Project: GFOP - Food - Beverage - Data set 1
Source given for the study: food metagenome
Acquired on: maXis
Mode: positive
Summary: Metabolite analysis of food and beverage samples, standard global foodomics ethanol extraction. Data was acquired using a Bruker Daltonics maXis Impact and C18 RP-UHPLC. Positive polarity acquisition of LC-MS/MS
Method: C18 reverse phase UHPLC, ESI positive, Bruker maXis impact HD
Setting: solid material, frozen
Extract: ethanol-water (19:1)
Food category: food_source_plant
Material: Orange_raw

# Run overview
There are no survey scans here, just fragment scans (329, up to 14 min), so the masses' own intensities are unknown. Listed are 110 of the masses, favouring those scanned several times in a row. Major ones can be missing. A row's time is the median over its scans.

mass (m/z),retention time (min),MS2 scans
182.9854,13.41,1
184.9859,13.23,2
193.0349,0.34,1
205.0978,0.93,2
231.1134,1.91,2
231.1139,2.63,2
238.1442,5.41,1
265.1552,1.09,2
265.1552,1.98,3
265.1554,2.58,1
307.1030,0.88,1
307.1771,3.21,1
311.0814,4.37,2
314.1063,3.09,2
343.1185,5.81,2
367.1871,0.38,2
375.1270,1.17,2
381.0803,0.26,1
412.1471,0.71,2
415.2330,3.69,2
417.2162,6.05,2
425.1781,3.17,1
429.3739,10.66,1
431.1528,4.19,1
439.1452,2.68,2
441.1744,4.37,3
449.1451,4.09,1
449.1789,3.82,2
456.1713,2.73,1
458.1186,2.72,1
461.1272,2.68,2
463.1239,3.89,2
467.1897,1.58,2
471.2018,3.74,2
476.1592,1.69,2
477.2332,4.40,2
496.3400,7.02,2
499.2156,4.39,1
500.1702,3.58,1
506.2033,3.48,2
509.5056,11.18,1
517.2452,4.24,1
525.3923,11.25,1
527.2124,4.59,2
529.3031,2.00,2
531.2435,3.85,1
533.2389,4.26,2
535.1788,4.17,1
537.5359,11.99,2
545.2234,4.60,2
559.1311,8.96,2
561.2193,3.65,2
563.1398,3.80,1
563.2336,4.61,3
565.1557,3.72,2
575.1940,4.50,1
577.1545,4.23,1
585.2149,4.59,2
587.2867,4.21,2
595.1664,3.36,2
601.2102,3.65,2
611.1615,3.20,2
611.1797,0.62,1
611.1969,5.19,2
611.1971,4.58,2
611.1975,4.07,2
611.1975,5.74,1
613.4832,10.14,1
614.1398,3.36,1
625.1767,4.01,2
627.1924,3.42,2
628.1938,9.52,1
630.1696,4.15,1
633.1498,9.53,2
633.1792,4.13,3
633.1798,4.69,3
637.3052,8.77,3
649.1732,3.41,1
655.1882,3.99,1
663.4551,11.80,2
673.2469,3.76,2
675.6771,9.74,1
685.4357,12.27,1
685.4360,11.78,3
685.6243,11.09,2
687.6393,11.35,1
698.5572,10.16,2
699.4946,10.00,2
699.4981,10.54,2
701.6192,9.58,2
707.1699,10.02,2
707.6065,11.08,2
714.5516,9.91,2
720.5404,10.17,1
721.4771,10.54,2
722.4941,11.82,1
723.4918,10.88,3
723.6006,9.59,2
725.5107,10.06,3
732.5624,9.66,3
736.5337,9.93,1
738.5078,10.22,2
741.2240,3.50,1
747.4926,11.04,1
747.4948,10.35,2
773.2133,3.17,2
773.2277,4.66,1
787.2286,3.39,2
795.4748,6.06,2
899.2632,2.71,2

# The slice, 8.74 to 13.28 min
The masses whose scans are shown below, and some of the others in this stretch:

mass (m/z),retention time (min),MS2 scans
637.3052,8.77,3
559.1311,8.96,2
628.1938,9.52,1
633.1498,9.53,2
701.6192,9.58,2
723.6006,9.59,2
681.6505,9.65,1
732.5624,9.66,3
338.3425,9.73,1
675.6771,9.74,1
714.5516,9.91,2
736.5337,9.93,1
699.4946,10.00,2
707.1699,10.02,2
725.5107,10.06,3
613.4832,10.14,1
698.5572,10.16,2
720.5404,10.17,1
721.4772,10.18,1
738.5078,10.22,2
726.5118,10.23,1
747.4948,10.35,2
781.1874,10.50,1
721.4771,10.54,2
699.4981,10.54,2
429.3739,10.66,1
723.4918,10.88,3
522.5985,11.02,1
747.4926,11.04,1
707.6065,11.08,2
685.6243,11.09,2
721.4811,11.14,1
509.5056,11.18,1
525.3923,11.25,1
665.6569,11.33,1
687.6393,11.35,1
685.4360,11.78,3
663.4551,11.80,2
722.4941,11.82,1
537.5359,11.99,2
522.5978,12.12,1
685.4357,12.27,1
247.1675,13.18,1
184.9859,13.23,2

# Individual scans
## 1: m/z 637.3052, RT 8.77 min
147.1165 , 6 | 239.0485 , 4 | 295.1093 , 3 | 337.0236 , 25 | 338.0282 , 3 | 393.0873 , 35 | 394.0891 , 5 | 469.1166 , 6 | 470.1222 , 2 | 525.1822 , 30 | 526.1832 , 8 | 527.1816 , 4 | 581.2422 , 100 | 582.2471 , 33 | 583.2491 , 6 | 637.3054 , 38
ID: Ion formula probably C33H51O8P2+. Estimated probability 0.58.
Annotated peaks:
637.3054 C33H51O8P2+ precursor
581.2422 C29H43O8P2+
525.1822 C25H35O8P2+
469.1166 C21H27O8P2+
393.0873 C15H23O8P2+
337.0236 C11H15O8P2+
147.1165 C11H15+

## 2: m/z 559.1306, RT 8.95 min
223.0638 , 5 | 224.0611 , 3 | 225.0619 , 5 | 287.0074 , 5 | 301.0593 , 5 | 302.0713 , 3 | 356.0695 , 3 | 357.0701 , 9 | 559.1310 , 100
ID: Reads as siloxane background ion. This scan alone may not settle the call. Estimated probability 0.93.

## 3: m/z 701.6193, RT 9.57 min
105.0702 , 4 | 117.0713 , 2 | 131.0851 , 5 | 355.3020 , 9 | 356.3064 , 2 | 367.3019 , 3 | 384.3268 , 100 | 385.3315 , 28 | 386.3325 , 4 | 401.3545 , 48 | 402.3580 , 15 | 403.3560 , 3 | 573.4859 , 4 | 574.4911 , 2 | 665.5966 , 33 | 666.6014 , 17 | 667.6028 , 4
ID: Ion formula probably C44H81N2O4+. Estimated probability 0.67. Likely class: Fatty Acyls.
Structure candidates for C44H80N2O4 [M+H]+, most likely first:
CCCCCCC(O)CCCCCCCCCCC(=O)NCc1cccc(CNC(=O)CCCCCCCCCCC(O)CCCCCC)c1: 0.28
CCCCCCC(O)CCCCCCCCCCC(=O)NCc1ccc(CNC(=O)CCCCCCCCCCC(O)CCCCCC)cc1: 0.17
CCCCCCCC(O)CCCCCCCCCC(=O)NCc1cccc(CNC(=O)CCCCCCCCCC(O)CCCCCCC)c1: 0.03
not listed: 0.52
Annotated peaks:
665.5966 C44H77N2O2+
401.3545 C26H45N2O+
384.3268 C26H42NO+
355.3020 C25H39O+
131.0851 C10H11+

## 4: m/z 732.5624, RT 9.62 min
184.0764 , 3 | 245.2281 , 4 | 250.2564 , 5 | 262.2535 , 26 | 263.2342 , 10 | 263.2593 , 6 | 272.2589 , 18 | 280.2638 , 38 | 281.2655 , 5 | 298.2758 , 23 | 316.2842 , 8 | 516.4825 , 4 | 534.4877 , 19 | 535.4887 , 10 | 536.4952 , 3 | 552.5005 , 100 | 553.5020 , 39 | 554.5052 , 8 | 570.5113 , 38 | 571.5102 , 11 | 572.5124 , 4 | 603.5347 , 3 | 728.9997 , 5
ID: Likely formula C40H77NO10 ([M+H]+, ion C40H78NO10+). Estimated probability 0.98. Likely class: Sphingolipids.
Annotated peaks:
571.5102 C38H67O3+
570.5113 C34H68NO5+
552.5005 C34H66NO4+
535.4887 C38H63O+
534.4877 C34H64NO3+
316.2842 C18H38NO3+
298.2758 C18H36NO2+
280.2638 C18H34NO+
272.2589 C16H34NO2+
262.2535 C18H32N+
245.2281 C18H29+

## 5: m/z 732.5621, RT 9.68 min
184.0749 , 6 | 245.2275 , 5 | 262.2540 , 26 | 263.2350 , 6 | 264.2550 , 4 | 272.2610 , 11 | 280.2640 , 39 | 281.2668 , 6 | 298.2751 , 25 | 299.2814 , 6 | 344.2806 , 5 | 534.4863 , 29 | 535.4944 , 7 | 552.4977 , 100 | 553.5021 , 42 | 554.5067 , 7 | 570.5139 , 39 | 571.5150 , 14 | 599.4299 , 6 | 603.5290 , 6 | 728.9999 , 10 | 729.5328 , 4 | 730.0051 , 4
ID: Likely formula C40H77NO10 ([M+H]+, ion C40H78NO10+). Estimated probability 0.98. Likely class: Sphingolipids.
Annotated peaks:
570.5139 C34H68NO5+
552.4977 C34H66NO4+
344.2806 C19H38NO4+
298.2751 C18H36NO2+
280.2640 C18H34NO+
262.2540 C18H32N+
245.2275 C18H29+

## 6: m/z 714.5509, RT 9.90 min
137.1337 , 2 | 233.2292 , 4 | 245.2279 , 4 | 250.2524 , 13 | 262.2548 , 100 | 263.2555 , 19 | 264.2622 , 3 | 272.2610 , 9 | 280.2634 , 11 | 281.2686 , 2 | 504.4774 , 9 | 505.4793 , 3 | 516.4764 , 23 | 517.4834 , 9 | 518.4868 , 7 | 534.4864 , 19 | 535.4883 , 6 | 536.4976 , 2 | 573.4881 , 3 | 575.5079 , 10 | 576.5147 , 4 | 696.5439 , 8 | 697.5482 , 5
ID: Tentatively the lipid HexCer 34:2;O3 (C40H75NO9, [M+H]+). Estimated probability 0.53.
Annotated peaks:
696.5439 C40H74NO8+
575.5079 C37H67O4+
517.4834 C31H65O5+
504.4774 C33H62NO2+
280.2634 C18H34NO+
262.2548 C18H32N+
250.2524 C17H32N+

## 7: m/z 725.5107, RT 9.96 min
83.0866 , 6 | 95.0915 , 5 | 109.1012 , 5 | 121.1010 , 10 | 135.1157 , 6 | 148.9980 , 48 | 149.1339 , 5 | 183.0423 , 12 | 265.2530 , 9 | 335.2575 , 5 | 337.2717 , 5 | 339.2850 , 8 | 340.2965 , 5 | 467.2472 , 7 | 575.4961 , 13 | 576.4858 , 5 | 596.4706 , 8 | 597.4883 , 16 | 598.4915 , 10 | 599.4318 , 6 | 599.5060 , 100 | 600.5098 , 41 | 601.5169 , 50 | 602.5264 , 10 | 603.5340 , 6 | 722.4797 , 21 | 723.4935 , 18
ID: Likely formula C41H73O8P ([M+H]+, ion C41H74O8P+). Estimated probability 0.86. Likely class: Glycerophospholipids.
Annotated peaks:
603.5340 C39H71O4+
602.5264 C39H70O4+•
599.5060 C39H67O4+
335.2575 C21H35O3+
265.2530 C18H33O+
183.0423 C5H12O5P+
149.1339 C11H17+
121.1010 C9H13+
109.1012 C8H13+
83.0866 C6H11+

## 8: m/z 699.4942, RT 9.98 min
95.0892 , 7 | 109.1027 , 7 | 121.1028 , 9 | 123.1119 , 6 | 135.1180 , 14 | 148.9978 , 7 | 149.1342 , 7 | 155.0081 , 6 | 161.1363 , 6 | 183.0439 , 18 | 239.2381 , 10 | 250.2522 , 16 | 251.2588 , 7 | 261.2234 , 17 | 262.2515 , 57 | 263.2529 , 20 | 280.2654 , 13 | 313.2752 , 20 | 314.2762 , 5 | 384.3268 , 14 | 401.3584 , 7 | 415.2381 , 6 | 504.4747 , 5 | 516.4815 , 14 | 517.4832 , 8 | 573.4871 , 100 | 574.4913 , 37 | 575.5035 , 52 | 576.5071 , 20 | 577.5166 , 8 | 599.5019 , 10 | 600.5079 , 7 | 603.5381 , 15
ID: CCC=CCC=CCC=CCCCCCCCC(=O)OC(COC(=O)CCCCCCCCCCCCCCC)COP(=O)(O)OCC or a close isomer (C39H71O8P, [M+H]+). Estimated probability 0.90. Likely class: Glycerophospholipids.
Structure candidates for C39H71O8P [M+H]+, most likely first:
CCC=CCC=CCC=CCCCCCCCC(=O)OC(COC(=O)CCCCCCCCCCCCCCC)COP(=O)(O)OCC: 0.46
CCCCC=CCCCCCCCC(=O)OCC(COP(=O)(O)OCC)OC(=O)CCCCCCCCCC=CCC=CCCCCC: 0.04
CCCCC=CCC=CCCCCCCCC(=O)OC(COC(=O)CCCCCCCC=CCCCCCCC)COP(=O)(O)OCC: 0.04
CCC=CCC=CCC=CCCCCCCCC(=O)OCC(COP(=O)(O)OCC)OC(=O)CCCCCCCCCCCCCCC (in silico): 0.03
not listed: 0.43
Annotated peaks:
603.5381 C39H71O4+
599.5019 C39H67O4+
575.5035 C37H67O4+
573.4871 C37H65O4+
517.4832 C31H65O5+
313.2752 C19H37O3+
261.2234 C18H29O+
239.2381 C16H31O+
183.0439 C12H7O2+
135.1180 C10H15+

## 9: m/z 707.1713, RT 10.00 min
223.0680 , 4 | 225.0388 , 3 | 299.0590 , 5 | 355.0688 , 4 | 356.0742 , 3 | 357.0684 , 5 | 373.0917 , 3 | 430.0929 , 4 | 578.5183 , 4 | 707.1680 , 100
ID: Reads as siloxane background ion. Estimated probability 0.95.

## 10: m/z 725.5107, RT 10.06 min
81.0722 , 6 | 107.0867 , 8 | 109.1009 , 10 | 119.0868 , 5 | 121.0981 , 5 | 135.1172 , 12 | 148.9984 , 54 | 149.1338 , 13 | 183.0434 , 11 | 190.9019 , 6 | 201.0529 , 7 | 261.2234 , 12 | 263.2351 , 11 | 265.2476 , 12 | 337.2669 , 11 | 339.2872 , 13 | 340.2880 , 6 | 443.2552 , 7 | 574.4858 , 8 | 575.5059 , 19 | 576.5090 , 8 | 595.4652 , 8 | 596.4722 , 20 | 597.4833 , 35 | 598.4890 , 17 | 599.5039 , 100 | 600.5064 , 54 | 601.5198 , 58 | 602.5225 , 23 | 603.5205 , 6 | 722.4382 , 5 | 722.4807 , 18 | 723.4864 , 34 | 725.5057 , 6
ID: Likely formula C41H73O8P ([M+H]+, ion C41H74O8P+). Estimated probability 0.85.
Annotated peaks:
725.5057 C41H74O8P+ precursor
601.5198 C39H69O4+
599.5039 C39H67O4+
575.5059 C37H67O4+
443.2552 C23H40O6P+
261.2234 C18H29O+
201.0529 C5H14O6P+
183.0434 C5H12O5P+
149.1338 C11H17+
135.1172 C10H15+
119.0868 C9H11+
109.1009 C8H13+
107.0867 C8H11+

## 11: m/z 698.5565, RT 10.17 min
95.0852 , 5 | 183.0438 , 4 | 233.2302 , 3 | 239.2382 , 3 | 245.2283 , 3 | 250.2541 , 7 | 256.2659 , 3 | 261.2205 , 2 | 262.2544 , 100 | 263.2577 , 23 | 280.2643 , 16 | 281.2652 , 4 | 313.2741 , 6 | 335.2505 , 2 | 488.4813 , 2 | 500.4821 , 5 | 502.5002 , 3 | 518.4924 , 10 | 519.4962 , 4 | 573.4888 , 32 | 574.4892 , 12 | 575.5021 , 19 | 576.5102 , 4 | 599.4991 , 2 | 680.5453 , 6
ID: Tentatively the lipid HexCer 34:2;O2 (C40H75NO8, [M+H]+). Estimated probability 0.60.
Annotated peaks:
680.5453 C40H74NO7+
575.5021 C37H67O4+
573.4888 C37H65O4+
518.4924 C34H64NO2+
313.2741 C19H37O3+
280.2643 C18H34NO+
262.2544 C18H32N+
250.2541 C17H32N+
95.0852 C7H11+

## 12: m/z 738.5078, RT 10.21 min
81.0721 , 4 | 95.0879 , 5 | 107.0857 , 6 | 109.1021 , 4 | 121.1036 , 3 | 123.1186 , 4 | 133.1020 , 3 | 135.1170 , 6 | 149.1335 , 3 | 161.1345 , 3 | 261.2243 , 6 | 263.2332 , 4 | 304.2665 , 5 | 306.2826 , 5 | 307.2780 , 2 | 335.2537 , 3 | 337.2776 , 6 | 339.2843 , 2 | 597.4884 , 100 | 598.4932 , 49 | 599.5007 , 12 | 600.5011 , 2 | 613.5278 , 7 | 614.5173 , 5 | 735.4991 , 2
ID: Level 3: PE 36:5 | C41H72NO8P | [M+H]+. Only the total of carbons and double bonds is known.
Annotated peaks:
614.5173 C39H68NO4+
135.1170 C10H15+
107.0857 C8H11+

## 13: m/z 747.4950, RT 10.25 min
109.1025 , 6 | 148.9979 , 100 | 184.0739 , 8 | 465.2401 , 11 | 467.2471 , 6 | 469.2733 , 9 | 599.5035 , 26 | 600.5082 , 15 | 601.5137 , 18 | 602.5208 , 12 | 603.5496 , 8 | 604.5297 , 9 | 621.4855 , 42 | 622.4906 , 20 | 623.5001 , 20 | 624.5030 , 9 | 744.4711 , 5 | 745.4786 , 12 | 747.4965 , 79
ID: [M+Na]+ of C41H73O8P; a weak lead is CCCCCC=CCC=CCCCCCCCC(=O)OCC(COP(=O)(O)OCC)OC(=O)CCCCCCCC=CCC=CCCCCC or something close to it. Estimated probability 0.50. Likely class: Glycerophospholipids.
Annotated peaks:
747.4965 C41H73NaO8P+ precursor
623.5001 C39H68NaO4+
148.9979 C2H7NaO4P+
109.1025 C8H13+

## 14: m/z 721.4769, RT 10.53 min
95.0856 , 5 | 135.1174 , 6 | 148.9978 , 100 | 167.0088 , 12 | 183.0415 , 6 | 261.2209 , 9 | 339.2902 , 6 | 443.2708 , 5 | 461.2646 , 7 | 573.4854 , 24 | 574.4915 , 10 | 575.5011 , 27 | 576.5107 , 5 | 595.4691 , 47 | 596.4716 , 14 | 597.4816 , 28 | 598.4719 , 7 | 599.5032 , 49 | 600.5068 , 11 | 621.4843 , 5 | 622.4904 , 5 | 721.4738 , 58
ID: Ranked ion formulas (unconfirmed): C36H70N2O10P+ 0.12. Low-mass fragments fit 135.1174 C10H15+.

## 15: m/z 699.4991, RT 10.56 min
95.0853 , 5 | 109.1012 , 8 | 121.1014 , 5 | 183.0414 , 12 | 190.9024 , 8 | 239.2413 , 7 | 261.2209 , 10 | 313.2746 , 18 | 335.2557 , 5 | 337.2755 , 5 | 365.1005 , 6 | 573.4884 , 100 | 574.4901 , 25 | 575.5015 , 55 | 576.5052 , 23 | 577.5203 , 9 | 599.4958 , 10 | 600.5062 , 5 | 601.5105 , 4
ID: [M+H]+ of C39H71O8P; a weak lead is CCC=CCC=CCC=CCCCCCCCC(=O)OC(COC(=O)CCCCCCCCCCCCCCC)COP(=O)(O)OCC or something close to it. Estimated probability 0.66. Likely class: Glycerophospholipids.
Annotated peaks:
577.5203 C37H69O4+
573.4884 C37H65O4+
337.2755 C21H37O3+
313.2746 C19H37O3+
261.2209 C18H29O+
183.0414 C5H12O5P+
121.1014 C9H13+
109.1012 C8H13+
95.0853 C7H11+

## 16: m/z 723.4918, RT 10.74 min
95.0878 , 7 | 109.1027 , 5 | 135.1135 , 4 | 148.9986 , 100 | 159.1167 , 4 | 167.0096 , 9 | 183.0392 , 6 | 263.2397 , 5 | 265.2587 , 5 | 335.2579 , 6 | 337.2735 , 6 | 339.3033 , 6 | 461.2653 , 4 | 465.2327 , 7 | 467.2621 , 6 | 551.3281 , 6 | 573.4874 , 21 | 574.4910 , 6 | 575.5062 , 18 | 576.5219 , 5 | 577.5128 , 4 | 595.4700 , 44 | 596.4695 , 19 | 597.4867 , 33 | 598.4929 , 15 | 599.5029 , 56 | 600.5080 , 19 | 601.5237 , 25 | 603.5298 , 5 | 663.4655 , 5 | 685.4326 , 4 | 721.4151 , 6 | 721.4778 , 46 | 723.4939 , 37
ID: [M+Na]+ of C39H73O8P; a weak lead is 1-palmitoyl-2-linoleoyl-glycero-3-phosphoethanol, CCCCCC=CCC=CCCCCCCCC(=O)OC(COC(=O)CCCCCCCCCCCCCCC)COP(=O)(O)OCC or something close to it. This scan alone may not settle the call. Estimated probability 0.65.
Structure candidates for C39H73O8P [M+Na]+, most likely first:
1-palmitoyl-2-linoleoyl-glycero-3-phosphoethanol, CCCCCC=CCC=CCCCCCCCC(=O)OC(COC(=O)CCCCCCCCCCCCCCC)COP(=O)(O)OCC: 0.12
CCCCCC=CCC=CCCCCCCCC(=O)OC(COC(=O)C(C)CCCCCCCCCCCCC)COP(=O)(O)OCC: 0.09
CCCCC=CCC=CCCCCCCCC(=O)OC(COC(=O)CCCCCCCCCCCCCCCC)COP(=O)(O)OCC: 0.06
CCCC=CCC=CCCCCCCCC(=O)OC(COC(=O)CCCCCCCCCCCCCCCCC)COP(=O)(O)OCC: 0.04
not listed: 0.69
Annotated peaks:
723.4939 C39H73NaO8P+ precursor
599.5029 C37H68NaO4+
148.9986 C2H7NaO4P+

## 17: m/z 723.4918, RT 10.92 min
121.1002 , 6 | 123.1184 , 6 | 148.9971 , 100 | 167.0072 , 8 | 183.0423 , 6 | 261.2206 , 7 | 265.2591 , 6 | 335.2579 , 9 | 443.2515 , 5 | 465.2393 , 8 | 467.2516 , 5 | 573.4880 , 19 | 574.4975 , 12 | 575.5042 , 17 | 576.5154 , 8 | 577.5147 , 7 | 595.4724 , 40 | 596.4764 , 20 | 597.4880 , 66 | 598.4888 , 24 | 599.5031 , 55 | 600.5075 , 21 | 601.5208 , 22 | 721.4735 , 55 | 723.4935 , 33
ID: [M+Na]+ of C39H73O8P; a weak lead is CCCCCC=CCC=CCCCCCCCC(=O)OCC(COP(=O)(O)OCC)OC(=O)CCCCCCCCCCCCCCC or something close to it. Another ion of the same compound would help confirm this. Estimated probability 0.50.
Annotated peaks:
723.4935 C39H73NaO8P+ precursor
601.5208 C37H70NaO4+
599.5031 C37H68NaO4+
465.2393 C23H39NaO6P+
261.2206 C16H30NaO+
148.9971 C2H7NaO4P+

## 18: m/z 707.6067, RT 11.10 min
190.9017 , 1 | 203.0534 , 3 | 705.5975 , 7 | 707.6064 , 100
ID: Ion formula probably C44H84ClN2S+. This scan alone may not settle the call.

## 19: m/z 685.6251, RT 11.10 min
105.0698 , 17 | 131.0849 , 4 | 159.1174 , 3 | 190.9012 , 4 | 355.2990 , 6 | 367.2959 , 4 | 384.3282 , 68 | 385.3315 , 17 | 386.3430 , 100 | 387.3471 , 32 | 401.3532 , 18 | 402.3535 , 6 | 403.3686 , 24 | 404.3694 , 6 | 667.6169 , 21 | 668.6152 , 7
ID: Ion formula probably C44H81N2O3+. Estimated probability 0.59.
Structure candidates for C44H80N2O3 [M+H]+, most likely first:
CCCCCCCCCCCCCCCCCC(=O)NCc1cccc(CNC(=O)CCCCCCCCCCC(O)CCCCCC)c1: 0.26
not listed: 0.74
Annotated peaks:
667.6169 C44H79N2O2+
403.3686 C26H47N2O+
401.3532 C26H45N2O+
386.3430 C26H44NO+
384.3282 C26H42NO+
355.2990 C25H39O+
105.0698 C8H9+

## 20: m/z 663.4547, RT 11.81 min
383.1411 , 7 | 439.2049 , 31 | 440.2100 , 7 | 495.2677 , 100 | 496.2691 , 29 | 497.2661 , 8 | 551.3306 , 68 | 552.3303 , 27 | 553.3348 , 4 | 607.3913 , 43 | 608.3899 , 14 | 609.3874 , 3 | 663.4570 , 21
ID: Level 2: Tris(2,4-di-tert-butylphenyl)phosphate | C42H63O4P | [M+H]+ | CC(C)(C)c1ccc(OP(=O)(Oc2ccc(C(C)(C)C)cc2C(C)(C)C)Oc2ccc(C(C)(C)C)cc2C(C)(C)C)c(C(C)(C)C)c1. Compound class: Organic acids and derivatives > Organic phosphoric acids and derivatives.
Annotated peaks:
663.4570 C42H64O4P+ precursor
607.3913 C38H56O4P+
551.3306 C34H48O4P+
495.2677 C30H40O4P+
439.2049 C26H32O4P+
383.1411 C22H24O4P+

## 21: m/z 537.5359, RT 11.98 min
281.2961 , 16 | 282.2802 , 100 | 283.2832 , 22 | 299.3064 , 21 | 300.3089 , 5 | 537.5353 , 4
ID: [M+H]+ of C34H68N2O2; a weak lead is N-[2-(hexadecanoylamino)ethyl]hexadecanamide, CCCCCCCCCCCCCCCC(=O)NCCNC(=O)CCCCCCCCCCCCCCC or something close to it. Estimated probability 0.68. Likely class: Fatty Acyls.
Annotated peaks:
537.5353 C34H69N2O2+ precursor
299.3064 C18H39N2O+
282.2802 C18H36NO+
281.2961 C18H37N2+

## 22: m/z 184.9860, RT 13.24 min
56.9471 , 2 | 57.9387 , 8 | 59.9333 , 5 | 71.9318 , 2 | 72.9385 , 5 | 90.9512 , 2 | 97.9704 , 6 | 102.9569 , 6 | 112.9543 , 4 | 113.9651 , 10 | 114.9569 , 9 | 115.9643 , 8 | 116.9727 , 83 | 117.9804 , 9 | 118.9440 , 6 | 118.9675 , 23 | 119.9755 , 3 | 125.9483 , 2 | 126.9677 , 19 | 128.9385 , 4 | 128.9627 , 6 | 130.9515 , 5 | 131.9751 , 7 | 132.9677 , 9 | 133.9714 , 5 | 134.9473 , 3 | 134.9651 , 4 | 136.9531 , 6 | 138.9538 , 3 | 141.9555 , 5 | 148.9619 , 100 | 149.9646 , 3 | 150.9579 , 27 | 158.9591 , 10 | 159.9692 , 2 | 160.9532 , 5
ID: Reads as inorganic or metal-containing ion. Estimated probability 0.80.

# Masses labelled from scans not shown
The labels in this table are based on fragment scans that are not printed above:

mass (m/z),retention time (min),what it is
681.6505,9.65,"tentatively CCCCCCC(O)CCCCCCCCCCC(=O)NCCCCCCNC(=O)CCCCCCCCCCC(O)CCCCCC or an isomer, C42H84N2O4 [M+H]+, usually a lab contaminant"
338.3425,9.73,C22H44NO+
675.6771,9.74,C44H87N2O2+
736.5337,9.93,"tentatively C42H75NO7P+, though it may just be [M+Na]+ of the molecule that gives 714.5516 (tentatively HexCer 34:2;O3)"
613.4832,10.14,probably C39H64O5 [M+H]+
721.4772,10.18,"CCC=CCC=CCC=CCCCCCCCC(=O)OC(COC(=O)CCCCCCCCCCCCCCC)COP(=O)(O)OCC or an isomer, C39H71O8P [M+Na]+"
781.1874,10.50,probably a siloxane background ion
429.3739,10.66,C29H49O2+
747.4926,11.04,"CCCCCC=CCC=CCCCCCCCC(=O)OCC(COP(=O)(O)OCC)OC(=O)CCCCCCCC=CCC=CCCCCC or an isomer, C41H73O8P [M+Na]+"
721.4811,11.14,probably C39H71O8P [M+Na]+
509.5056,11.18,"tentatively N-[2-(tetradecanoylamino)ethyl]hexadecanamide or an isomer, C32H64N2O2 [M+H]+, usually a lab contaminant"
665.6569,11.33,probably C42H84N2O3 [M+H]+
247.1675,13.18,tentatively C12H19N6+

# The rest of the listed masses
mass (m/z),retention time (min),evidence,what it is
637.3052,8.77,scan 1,tentatively C33H51O8P2+
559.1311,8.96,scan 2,probably a siloxane background ion
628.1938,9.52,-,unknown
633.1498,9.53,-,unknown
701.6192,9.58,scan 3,tentatively C44H81N2O4+
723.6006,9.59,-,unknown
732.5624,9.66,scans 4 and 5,probably C40H77NO10 [M+H]+
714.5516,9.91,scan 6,"tentatively HexCer 34:2;O3, C40H75NO9 [M+H]+"
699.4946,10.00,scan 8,"CCC=CCC=CCC=CCCCCCCCC(=O)OC(COC(=O)CCCCCCCCCCCCCCC)COP(=O)(O)OCC or an isomer, C39H71O8P [M+H]+"
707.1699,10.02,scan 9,probably a siloxane background ion
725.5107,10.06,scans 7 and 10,probably C41H73O8P [M+H]+
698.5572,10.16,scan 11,"tentatively HexCer 34:2;O2, C40H75NO8 [M+H]+"
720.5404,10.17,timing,probably [M+Na]+ of the molecule that gives 698.5572 (tentatively HexCer 34:2;O2)
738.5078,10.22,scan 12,"PE 36:5, C41H72NO8P [M+H]+"
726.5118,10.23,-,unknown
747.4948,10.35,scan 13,"tentatively CCCCCC=CCC=CCCCCCCCC(=O)OCC(COP(=O)(O)OCC)OC(=O)CCCCCCCC=CCC=CCCCCC or an isomer, C41H73O8P [M+Na]+"
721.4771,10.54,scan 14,unknown
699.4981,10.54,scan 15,"tentatively CCC=CCC=CCC=CCCCCCCCC(=O)OC(COC(=O)CCCCCCCCCCCCCCC)COP(=O)(O)OCC or an isomer, C39H71O8P [M+H]+"
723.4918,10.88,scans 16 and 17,"tentatively 1-palmitoyl-2-linoleoyl-glycero-3-phosphoethanol or an isomer, C39H73O8P [M+Na]+"
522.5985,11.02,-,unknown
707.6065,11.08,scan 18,tentatively C44H84ClN2S+
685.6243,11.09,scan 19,tentatively C44H81N2O3+
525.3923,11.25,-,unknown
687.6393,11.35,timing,probably [M+Na]+ of the molecule that gives 665.6569 (C42H84N2O3)
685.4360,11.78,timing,"probably [M+Na]+ of the molecule that gives 663.4551 (putatively Tris(2,4-di-tert-butylphenyl)phosphate), usually a lab contaminant"
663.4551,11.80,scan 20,"putatively Tris(2,4-di-tert-butylphenyl)phosphate, C42H63O4P [M+H]+, usually a lab contaminant"
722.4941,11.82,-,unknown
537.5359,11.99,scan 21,"tentatively N-[2-(hexadecanoylamino)ethyl]hexadecanamide or an isomer, C34H68N2O2 [M+H]+, usually a lab contaminant"
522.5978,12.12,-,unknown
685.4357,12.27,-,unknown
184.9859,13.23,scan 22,probably an inorganic or metal-containing ion

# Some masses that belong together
- At 10.16 min, 2 masses probably come from one molecule, tentatively HexCer 34:2;O2 (C40H75NO8): 698.5572 [M+H]+ and 720.5404 [M+Na]+.
- At 11.33 min, 2 masses probably come from one molecule, C42H84N2O3: 665.6569 [M+H]+ and 687.6393 [M+Na]+.
- At 11.80 min, 2 masses probably come from one molecule, putatively Tris(2,4-di-tert-butylphenyl)phosphate (C42H63O4P), usually a lab contaminant: 663.4551 [M+H]+ and 685.4360 [M+Na]+.